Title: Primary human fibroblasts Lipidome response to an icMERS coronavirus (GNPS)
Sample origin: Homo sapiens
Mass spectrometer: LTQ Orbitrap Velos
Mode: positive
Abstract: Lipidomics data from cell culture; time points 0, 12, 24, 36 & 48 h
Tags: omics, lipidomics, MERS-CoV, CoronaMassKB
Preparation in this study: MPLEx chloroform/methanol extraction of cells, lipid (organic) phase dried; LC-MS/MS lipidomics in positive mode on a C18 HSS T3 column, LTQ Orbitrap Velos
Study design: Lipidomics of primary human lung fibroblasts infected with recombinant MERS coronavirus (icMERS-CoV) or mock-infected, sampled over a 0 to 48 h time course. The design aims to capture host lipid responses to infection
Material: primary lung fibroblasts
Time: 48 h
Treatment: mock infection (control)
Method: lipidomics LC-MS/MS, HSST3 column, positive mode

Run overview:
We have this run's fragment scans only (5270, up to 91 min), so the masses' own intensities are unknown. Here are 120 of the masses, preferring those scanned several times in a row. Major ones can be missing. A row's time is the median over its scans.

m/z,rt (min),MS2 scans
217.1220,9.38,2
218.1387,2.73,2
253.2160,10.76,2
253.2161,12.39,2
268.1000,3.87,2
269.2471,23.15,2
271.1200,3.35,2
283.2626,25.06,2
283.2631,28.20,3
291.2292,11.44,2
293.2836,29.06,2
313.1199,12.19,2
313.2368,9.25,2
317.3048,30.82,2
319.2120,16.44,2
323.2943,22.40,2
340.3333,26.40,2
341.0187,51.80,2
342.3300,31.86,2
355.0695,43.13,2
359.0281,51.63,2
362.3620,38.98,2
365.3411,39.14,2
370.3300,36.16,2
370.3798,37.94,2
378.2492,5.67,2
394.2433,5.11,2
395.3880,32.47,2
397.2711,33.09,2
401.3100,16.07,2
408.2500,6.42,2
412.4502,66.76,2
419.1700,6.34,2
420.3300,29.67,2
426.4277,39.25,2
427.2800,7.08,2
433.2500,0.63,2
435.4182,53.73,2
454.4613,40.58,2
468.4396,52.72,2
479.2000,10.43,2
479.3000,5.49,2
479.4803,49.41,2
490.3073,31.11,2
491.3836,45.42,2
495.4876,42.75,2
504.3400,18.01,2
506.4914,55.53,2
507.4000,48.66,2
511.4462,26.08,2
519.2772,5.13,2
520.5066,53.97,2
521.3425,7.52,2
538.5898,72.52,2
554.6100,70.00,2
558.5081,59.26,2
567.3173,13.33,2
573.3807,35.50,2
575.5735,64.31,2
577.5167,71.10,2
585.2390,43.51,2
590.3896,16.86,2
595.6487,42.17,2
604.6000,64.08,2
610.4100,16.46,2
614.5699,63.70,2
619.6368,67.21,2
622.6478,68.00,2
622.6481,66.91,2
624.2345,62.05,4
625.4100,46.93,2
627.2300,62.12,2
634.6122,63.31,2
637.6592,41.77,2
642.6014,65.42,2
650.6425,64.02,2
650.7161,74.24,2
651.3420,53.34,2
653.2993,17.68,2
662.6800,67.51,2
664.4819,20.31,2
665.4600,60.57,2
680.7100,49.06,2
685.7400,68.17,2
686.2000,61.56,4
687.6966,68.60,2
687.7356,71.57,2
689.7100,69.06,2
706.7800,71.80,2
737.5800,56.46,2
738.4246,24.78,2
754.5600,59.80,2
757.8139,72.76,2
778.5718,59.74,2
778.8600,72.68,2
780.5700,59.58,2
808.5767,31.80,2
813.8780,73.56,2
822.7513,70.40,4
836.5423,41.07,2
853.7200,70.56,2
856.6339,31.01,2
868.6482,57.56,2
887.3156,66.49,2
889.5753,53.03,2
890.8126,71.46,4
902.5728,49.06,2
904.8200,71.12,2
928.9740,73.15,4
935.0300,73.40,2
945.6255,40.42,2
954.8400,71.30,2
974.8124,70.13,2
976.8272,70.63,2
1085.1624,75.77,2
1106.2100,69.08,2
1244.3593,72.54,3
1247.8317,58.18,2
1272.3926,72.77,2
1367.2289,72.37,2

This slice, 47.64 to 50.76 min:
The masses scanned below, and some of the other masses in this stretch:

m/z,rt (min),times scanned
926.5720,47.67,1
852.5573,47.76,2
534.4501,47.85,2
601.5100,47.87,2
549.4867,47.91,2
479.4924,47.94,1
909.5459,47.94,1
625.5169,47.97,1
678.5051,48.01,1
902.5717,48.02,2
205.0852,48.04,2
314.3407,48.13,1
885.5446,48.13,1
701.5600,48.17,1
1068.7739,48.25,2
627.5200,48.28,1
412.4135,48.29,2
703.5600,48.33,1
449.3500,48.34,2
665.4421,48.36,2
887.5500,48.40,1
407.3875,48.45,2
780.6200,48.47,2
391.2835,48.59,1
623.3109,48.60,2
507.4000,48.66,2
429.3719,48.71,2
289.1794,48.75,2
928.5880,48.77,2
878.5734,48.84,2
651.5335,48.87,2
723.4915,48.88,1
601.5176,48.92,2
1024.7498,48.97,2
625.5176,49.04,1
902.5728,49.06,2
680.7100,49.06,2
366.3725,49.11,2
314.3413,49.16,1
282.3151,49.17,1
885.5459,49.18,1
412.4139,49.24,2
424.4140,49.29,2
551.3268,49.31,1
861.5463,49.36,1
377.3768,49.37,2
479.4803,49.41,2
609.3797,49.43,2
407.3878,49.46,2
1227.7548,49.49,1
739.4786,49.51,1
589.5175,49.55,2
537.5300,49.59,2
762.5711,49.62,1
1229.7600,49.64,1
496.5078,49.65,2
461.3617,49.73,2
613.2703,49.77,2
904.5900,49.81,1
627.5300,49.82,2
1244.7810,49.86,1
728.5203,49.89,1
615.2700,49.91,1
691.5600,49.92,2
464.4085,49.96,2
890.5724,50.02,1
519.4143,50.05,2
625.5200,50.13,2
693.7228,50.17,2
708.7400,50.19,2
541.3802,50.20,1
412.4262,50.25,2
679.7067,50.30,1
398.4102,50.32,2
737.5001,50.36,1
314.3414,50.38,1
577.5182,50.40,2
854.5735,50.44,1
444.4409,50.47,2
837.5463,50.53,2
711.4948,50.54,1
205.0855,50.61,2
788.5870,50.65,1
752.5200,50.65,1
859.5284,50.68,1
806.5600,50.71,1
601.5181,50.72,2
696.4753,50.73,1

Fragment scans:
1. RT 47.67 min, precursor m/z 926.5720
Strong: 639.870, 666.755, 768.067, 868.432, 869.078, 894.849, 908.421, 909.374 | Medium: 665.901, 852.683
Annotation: Ion formula probably C49H85NO13P+. Another ion of the same compound would help confirm this. Much of the strong signal is not assigned to this ion.

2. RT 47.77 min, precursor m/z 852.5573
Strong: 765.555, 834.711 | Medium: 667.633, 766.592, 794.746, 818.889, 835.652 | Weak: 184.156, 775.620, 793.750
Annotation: Ion formula probably C43H83NO13P+.

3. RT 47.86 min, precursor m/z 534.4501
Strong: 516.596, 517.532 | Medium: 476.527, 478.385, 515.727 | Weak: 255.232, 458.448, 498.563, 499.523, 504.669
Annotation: Ion formula probably C33H60NO4+. A better scan would help confirm this.

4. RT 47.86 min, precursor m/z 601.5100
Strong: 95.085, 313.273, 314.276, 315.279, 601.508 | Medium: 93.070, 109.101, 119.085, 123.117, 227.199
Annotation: Small ions: 123.117 C9H15+, 119.085 C9H11+, 109.101 C8H13+, 95.085 C7H11+, 93.070 C7H9+. No formula scored well. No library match.

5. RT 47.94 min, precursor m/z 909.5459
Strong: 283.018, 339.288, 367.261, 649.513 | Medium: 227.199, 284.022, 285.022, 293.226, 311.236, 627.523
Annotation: Ion formula probably C49H82O13P+.
Peak assignments: 227.199 = C14H27O2+; 293.226 = C22H29+; 339.288 = C21H39O3+

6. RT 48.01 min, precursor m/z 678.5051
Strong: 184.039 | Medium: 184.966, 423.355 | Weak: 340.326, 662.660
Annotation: Ion C36H73NO8P+, likely [M+H]+ of C36H72NO8P; structure open. Likely class: Glycerophospholipids. A better scan would help confirm this.
Peak assignments: 184.039 = C11H6NO2+; 423.355 = C23H52O4P+

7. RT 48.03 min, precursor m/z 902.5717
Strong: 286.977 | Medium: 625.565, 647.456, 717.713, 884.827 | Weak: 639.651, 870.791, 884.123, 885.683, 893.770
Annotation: Ion formula probably C47H85NO13P+. Another ion of the same compound would help confirm this.

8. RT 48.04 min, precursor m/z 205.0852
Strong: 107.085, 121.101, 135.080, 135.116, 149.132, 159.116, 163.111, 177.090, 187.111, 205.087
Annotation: Composition C12H13O3+; not identified further.

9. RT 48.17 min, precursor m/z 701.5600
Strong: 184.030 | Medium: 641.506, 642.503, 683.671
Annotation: Likely the lipid SM 34:2;O2 (C39H77N2O6P, [M+H]+). A better scan would help confirm this.

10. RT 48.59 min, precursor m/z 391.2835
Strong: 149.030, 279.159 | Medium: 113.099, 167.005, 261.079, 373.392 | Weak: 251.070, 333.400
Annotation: Ion formula probably C24H39O4+. A better scan would help confirm this. Much of the strong signal is not assigned to this ion.

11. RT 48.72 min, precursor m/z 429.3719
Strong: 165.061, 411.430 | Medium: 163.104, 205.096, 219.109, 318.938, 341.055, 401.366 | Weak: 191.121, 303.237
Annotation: Composition C29H49O2+; not identified further. A better scan would help confirm this. Much of the strong signal is not assigned to this ion.

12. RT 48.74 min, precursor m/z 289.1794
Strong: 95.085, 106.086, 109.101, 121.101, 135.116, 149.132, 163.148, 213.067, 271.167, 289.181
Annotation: Composition C18H25O3+; not identified further.
Peak assignments: 95.085 = C7H11+; 109.101 = C8H13+; 121.101 = C9H13+; 135.116 = C10H15+; 149.132 = C11H17+; 163.148 = C12H19+; 271.167 = C18H23O2+ loss of H2O; 289.181 = C18H25O3+ precursor

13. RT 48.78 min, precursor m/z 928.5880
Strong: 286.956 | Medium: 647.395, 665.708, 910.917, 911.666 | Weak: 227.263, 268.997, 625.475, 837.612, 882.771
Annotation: Ion formula probably C49H87NO13P+. Much of the strong signal is not assigned to this ion.

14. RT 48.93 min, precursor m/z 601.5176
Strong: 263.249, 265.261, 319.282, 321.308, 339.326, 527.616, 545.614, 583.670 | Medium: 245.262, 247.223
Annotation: Ion formula probably C39H69O4+. A better scan would help confirm this.

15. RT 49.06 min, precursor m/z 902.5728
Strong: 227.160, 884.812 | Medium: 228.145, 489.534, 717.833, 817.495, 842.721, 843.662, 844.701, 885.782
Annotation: Ion formula probably C47H85NO13P+. Another ion of the same compound would help confirm this. Much of the strong signal is not assigned to this ion.

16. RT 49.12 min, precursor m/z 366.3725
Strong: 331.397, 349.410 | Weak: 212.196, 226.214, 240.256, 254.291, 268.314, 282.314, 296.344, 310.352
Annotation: Composition C24H48NO+; not identified further. A better scan would help confirm this. Much of the strong signal is not assigned to this ion.

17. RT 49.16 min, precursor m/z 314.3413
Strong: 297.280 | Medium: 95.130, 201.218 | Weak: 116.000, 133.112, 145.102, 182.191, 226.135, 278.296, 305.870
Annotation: Ion formula probably C20H44NO+. A better scan would help confirm this. Much of the strong signal is not assigned to this ion.

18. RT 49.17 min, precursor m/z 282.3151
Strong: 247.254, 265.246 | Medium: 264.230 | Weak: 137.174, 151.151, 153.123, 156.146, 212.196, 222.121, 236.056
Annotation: Ion formula probably C19H40N+. A better scan would help confirm this.

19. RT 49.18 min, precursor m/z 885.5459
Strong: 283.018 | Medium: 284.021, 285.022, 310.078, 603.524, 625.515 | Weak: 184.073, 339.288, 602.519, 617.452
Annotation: Ion formula probably C47H82O13P+.

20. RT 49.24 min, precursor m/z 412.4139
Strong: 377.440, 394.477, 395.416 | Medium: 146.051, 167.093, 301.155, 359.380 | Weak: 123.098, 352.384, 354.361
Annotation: Ion formula probably C26H54NO2+. A better scan would help confirm this. Much of the strong signal is not assigned to this ion.

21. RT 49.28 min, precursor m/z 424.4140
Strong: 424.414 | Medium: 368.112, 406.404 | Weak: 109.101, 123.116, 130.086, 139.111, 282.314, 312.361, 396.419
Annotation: Ion formula probably C27H54NO2+. Another ion of the same compound would help confirm this.
Peak assignments: 109.101 = C8H13+; 123.116 = C9H15+; 139.111 = C9H15O+; 282.314 = C19H40N+; 312.361 = C21H46N+; 396.419 = C26H54NO+ loss of CO; 406.404 = C27H52NO+ loss of H2O; 424.414 = C27H54NO2+ precursor

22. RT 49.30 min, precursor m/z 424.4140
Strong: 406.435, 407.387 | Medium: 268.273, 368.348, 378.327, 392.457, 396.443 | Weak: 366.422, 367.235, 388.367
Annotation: Ion formula probably C27H54NO2+.

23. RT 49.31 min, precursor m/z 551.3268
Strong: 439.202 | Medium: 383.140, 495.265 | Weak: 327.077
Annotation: [M+H]+ of C34H47O4P; a weak lead is bis(2,4-ditert-butylphenyl) phenyl phosphate, CC(C)(C)c1ccc(OP(=O)(Oc2ccccc2)Oc2ccc(C(C)(C)C)cc2C(C)(C)C)c(C(C)(C)C)c1 or something close to it. Likely class: Organic phosphoric acids and derivatives.
Ranked candidates for C34H47O4P [M+H]+: bis(2,4-ditert-butylphenyl) phenyl phosphate, CC(C)(C)c1ccc(OP(=O)(Oc2ccccc2)Oc2ccc(C(C)(C)C)cc2C(C)(C)C)c(C(C)(C)C)c1 (34%); none of these (66%)
Peak assignments: 383.140 = C22H24O4P+; 439.202 = C26H32O4P+; 495.265 = C30H40O4P+ loss of C4H8

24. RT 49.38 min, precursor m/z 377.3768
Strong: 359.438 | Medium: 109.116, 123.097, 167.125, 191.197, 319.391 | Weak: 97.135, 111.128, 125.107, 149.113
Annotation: Ion formula probably C26H49O+. A better scan would help confirm this. Much of the strong signal is not assigned to this ion.

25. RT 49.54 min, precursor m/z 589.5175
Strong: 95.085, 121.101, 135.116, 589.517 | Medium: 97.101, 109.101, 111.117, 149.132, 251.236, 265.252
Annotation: Ion C38H69O4+, likely [M+H-H2O]+ of C38H70O5; structure open. Likely class: Glycerolipids.
Peak assignments: 95.085 = C7H11+; 97.101 = C7H13+; 109.101 = C8H13+; 111.117 = C8H15+; 121.101 = C9H13+; 135.116 = C10H15+; 149.132 = C11H17+; 251.236 = C17H31O+; 265.252 = C18H33O+; 589.517 = C38H69O4+ precursor

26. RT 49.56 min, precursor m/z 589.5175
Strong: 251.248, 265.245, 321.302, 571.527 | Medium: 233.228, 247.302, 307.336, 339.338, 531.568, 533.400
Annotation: Composition C38H69O4+; not identified further. A better scan would help confirm this.

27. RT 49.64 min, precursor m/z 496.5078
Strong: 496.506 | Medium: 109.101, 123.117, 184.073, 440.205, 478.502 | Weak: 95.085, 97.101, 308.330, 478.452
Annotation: Small ions: 123.117 C9H15+, 109.101 C8H13+, 97.101 C7H13+, 95.085 C7H11+. No formula scored well. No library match.

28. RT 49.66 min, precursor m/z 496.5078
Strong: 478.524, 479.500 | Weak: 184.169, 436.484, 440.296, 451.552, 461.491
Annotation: Ion formula probably C32H66NO2+. Much of the strong signal is not assigned to this ion.

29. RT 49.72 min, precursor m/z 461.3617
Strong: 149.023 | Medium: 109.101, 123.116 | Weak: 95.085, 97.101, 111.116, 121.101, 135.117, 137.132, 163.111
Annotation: Ion C29H49O4+, likely [M+H]+ of C29H48O4; structure open. Likely class: Benzene and substituted derivatives.
Ranked candidates for C29H48O4 [M+H]+: 1-O-decyl 2-O-undecyl benzene-1,2-dicarboxylate, CCCCCCCCCCCOC(=O)c1ccccc1C(=O)OCCCCCCCCCC (19%); 2-henicosoxycarbonylbenzoic acid, CCCCCCCCCCCCCCCCCCCCCOC(=O)c1ccccc1C(=O)O (7%); 1-O-decyl 2-O-(9-methyldecyl) benzene-1,2-dicarboxylate, CCCCCCCCCCOC(=O)c1ccccc1C(=O)OCCCCCCCCC(C)C (3%); none of these (71%)
Peak assignments: 95.085 = C7H11+; 97.101 = C7H13+; 109.101 = C8H13+; 111.116 = C8H15+; 121.101 = C9H13+; 123.116 = C9H15+; 149.023 = C8H5O3+; 163.111 = C11H15O+

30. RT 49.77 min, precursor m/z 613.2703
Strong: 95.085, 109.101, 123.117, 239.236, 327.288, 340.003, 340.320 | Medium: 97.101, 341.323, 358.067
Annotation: Small ions: 123.117 C9H15+, 109.101 C8H13+, 97.101 C7H13+, 95.085 C7H11+. No formula scored well. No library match.

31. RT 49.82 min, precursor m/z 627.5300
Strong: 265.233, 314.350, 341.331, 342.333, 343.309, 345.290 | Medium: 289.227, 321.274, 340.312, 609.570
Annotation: Composition C41H71O4+; not identified further. A better scan would help confirm this. Much of the strong signal is not assigned to this ion.

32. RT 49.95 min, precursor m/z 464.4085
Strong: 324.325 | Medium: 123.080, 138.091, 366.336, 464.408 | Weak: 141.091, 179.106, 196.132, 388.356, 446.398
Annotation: Ion C29H54NO3+, likely [M+H]+ of C29H53NO3; structure open.
Peak assignments: 123.080 = C8H11O+; 138.091 = C8H12NO+; 141.091 = C8H13O2+; 179.106 = C11H15O2+; 324.325 = C21H42NO+; 366.336 = C23H44NO2+ loss of C6H10O; 446.398 = C29H52NO2+ loss of H2O; 464.408 = C29H54NO3+ precursor

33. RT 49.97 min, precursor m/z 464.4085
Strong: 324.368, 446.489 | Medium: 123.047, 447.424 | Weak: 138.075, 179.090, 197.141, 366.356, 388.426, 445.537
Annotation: Composition C29H54NO3+; not identified further. A better scan would help confirm this. Much of the strong signal is not assigned to this ion.

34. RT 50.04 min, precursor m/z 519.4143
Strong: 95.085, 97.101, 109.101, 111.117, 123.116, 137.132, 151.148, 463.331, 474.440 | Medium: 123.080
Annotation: Small ions: 151.148 C11H19+, 137.132 C10H17+, 123.116 C9H15+, 111.117 C8H15+, 109.101 C8H13+, 97.101 C7H13+, 95.085 C7H11+. Tentative formulas, best first: C31H55N2O4+, score 0.14. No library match.

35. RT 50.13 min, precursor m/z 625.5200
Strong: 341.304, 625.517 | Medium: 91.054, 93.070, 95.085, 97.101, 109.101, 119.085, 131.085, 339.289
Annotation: Ion formula probably C41H69O4+.
Peak assignments: 91.054 = C7H7+; 93.070 = C7H9+; 95.085 = C7H11+; 97.101 = C7H13+; 109.101 = C8H13+; 119.085 = C9H11+; 131.085 = C10H11+; 339.289 = C21H39O3+; 341.304 = C21H41O3+; 625.517 = C41H69O4+ precursor

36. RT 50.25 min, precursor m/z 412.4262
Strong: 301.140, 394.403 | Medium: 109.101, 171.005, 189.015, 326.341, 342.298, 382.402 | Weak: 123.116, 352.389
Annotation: Small ions: 123.116 C9H15+, 109.101 C8H13+. No formula scored well. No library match.

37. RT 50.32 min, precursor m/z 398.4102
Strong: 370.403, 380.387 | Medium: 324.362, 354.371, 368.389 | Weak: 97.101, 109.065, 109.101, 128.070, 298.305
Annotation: Small ions: 109.101 C8H13+, 97.101 C7H13+. No formula scored well. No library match.

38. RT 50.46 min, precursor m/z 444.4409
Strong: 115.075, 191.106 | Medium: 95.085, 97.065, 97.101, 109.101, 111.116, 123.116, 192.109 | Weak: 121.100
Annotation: Ion formula probably C27H58NO3+. A better scan would help confirm this.

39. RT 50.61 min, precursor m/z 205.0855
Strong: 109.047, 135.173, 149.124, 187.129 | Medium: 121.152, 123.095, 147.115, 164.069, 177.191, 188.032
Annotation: Ion formula probably C12H13O3+. A better scan would help confirm this. Much of the strong signal is not assigned to this ion.

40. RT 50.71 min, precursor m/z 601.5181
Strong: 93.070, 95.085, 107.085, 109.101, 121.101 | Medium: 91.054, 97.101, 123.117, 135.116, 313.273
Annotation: Ion formula probably C39H69O4+.
Peak assignments: 91.054 = C7H7+; 93.070 = C7H9+; 95.085 = C7H11+; 97.101 = C7H13+; 107.085 = C8H11+; 109.101 = C8H13+; 121.101 = C9H13+; 123.117 = C9H15+; 135.116 = C10H15+; 313.273 = C19H37O3+

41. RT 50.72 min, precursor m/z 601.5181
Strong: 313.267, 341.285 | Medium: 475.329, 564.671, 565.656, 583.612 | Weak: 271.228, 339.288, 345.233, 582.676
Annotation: Ion formula probably C39H69O4+. Much of the strong signal is not assigned to this ion.

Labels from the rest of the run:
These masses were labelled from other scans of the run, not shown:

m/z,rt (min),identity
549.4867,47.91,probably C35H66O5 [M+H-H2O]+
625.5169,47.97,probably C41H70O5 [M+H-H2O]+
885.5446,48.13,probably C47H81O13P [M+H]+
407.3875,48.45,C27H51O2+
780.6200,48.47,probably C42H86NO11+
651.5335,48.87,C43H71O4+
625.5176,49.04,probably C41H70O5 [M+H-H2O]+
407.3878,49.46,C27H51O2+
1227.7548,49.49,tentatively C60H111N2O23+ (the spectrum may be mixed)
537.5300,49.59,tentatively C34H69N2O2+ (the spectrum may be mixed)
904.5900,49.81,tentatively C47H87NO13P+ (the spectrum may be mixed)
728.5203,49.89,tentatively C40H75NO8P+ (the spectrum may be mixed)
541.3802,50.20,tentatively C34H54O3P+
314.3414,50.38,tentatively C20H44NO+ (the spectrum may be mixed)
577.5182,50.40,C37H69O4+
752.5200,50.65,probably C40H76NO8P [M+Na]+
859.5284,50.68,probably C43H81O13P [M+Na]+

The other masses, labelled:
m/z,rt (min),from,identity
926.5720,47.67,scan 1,tentatively C49H85NO13P+ (the spectrum may be mixed)
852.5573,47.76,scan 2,tentatively C43H83NO13P+
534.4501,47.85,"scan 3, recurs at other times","tentatively C33H60NO4+ (perhaps background, or a peak's tail)"
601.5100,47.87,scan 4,not assigned
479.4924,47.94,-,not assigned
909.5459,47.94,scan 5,tentatively C49H82O13P+
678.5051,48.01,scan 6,probably C36H72NO8P [M+H]+
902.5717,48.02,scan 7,tentatively C47H85NO13P+
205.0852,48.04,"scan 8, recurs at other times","probably C12H13O3+ (perhaps background, or a peak's tail)"
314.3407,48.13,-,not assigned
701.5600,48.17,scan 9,"likely SM 34:2;O2, C39H77N2O6P [M+H]+"
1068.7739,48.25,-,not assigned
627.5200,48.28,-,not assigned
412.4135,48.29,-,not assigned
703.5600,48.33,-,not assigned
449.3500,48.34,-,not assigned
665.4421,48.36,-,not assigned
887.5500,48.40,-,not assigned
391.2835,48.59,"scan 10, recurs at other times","tentatively C24H39O4+ (the spectrum may be mixed) (perhaps background, or a peak's tail)"
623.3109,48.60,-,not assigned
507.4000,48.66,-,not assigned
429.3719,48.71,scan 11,probably C29H49O2+ (the spectrum may be mixed)
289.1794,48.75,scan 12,C18H25O3+
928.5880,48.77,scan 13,tentatively C49H87NO13P+ (the spectrum may be mixed)
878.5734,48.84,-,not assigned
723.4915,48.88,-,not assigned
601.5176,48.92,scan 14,tentatively C39H69O4+
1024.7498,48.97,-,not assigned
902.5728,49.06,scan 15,tentatively C47H85NO13P+ (the spectrum may be mixed)
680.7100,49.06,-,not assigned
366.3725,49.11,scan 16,probably C24H48NO+ (the spectrum may be mixed)
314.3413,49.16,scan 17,tentatively C20H44NO+ (the spectrum may be mixed)
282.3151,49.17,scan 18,tentatively C19H40N+
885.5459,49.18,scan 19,tentatively C47H82O13P+
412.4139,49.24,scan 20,tentatively C26H54NO2+ (the spectrum may be mixed)
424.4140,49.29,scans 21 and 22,tentatively C27H54NO2+
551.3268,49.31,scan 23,"tentatively bis(2,4-ditert-butylphenyl) phenyl phosphate or an isomer, C34H47O4P [M+H]+, usually a lab contaminant"
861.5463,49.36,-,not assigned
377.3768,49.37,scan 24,tentatively C26H49O+ (the spectrum may be mixed)
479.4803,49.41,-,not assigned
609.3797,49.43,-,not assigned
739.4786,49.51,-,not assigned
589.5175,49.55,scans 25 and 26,probably C38H70O5 [M+H-H2O]+
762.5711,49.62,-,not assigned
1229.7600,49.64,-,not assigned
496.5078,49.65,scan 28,tentatively C32H66NO2+ (the spectrum may be mixed)
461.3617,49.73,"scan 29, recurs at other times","probably C29H48O4 [M+H]+ (perhaps background, or a peak's tail)"
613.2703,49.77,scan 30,not assigned
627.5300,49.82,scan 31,probably C41H71O4+ (the spectrum may be mixed)
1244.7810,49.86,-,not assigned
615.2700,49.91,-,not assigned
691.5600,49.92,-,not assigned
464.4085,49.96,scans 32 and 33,probably C29H53NO3 [M+H]+
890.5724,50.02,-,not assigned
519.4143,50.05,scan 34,not assigned
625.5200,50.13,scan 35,tentatively C41H69O4+
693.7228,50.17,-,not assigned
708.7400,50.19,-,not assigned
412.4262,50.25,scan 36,not assigned
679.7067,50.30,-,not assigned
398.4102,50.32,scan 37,not assigned
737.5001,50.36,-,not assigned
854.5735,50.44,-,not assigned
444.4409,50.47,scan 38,tentatively C27H58NO3+
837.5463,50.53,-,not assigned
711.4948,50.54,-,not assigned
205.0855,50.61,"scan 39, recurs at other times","tentatively C12H13O3+ (the spectrum may be mixed) (perhaps background, or a peak's tail)"
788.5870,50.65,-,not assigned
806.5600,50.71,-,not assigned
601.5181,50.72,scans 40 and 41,tentatively C39H69O4+
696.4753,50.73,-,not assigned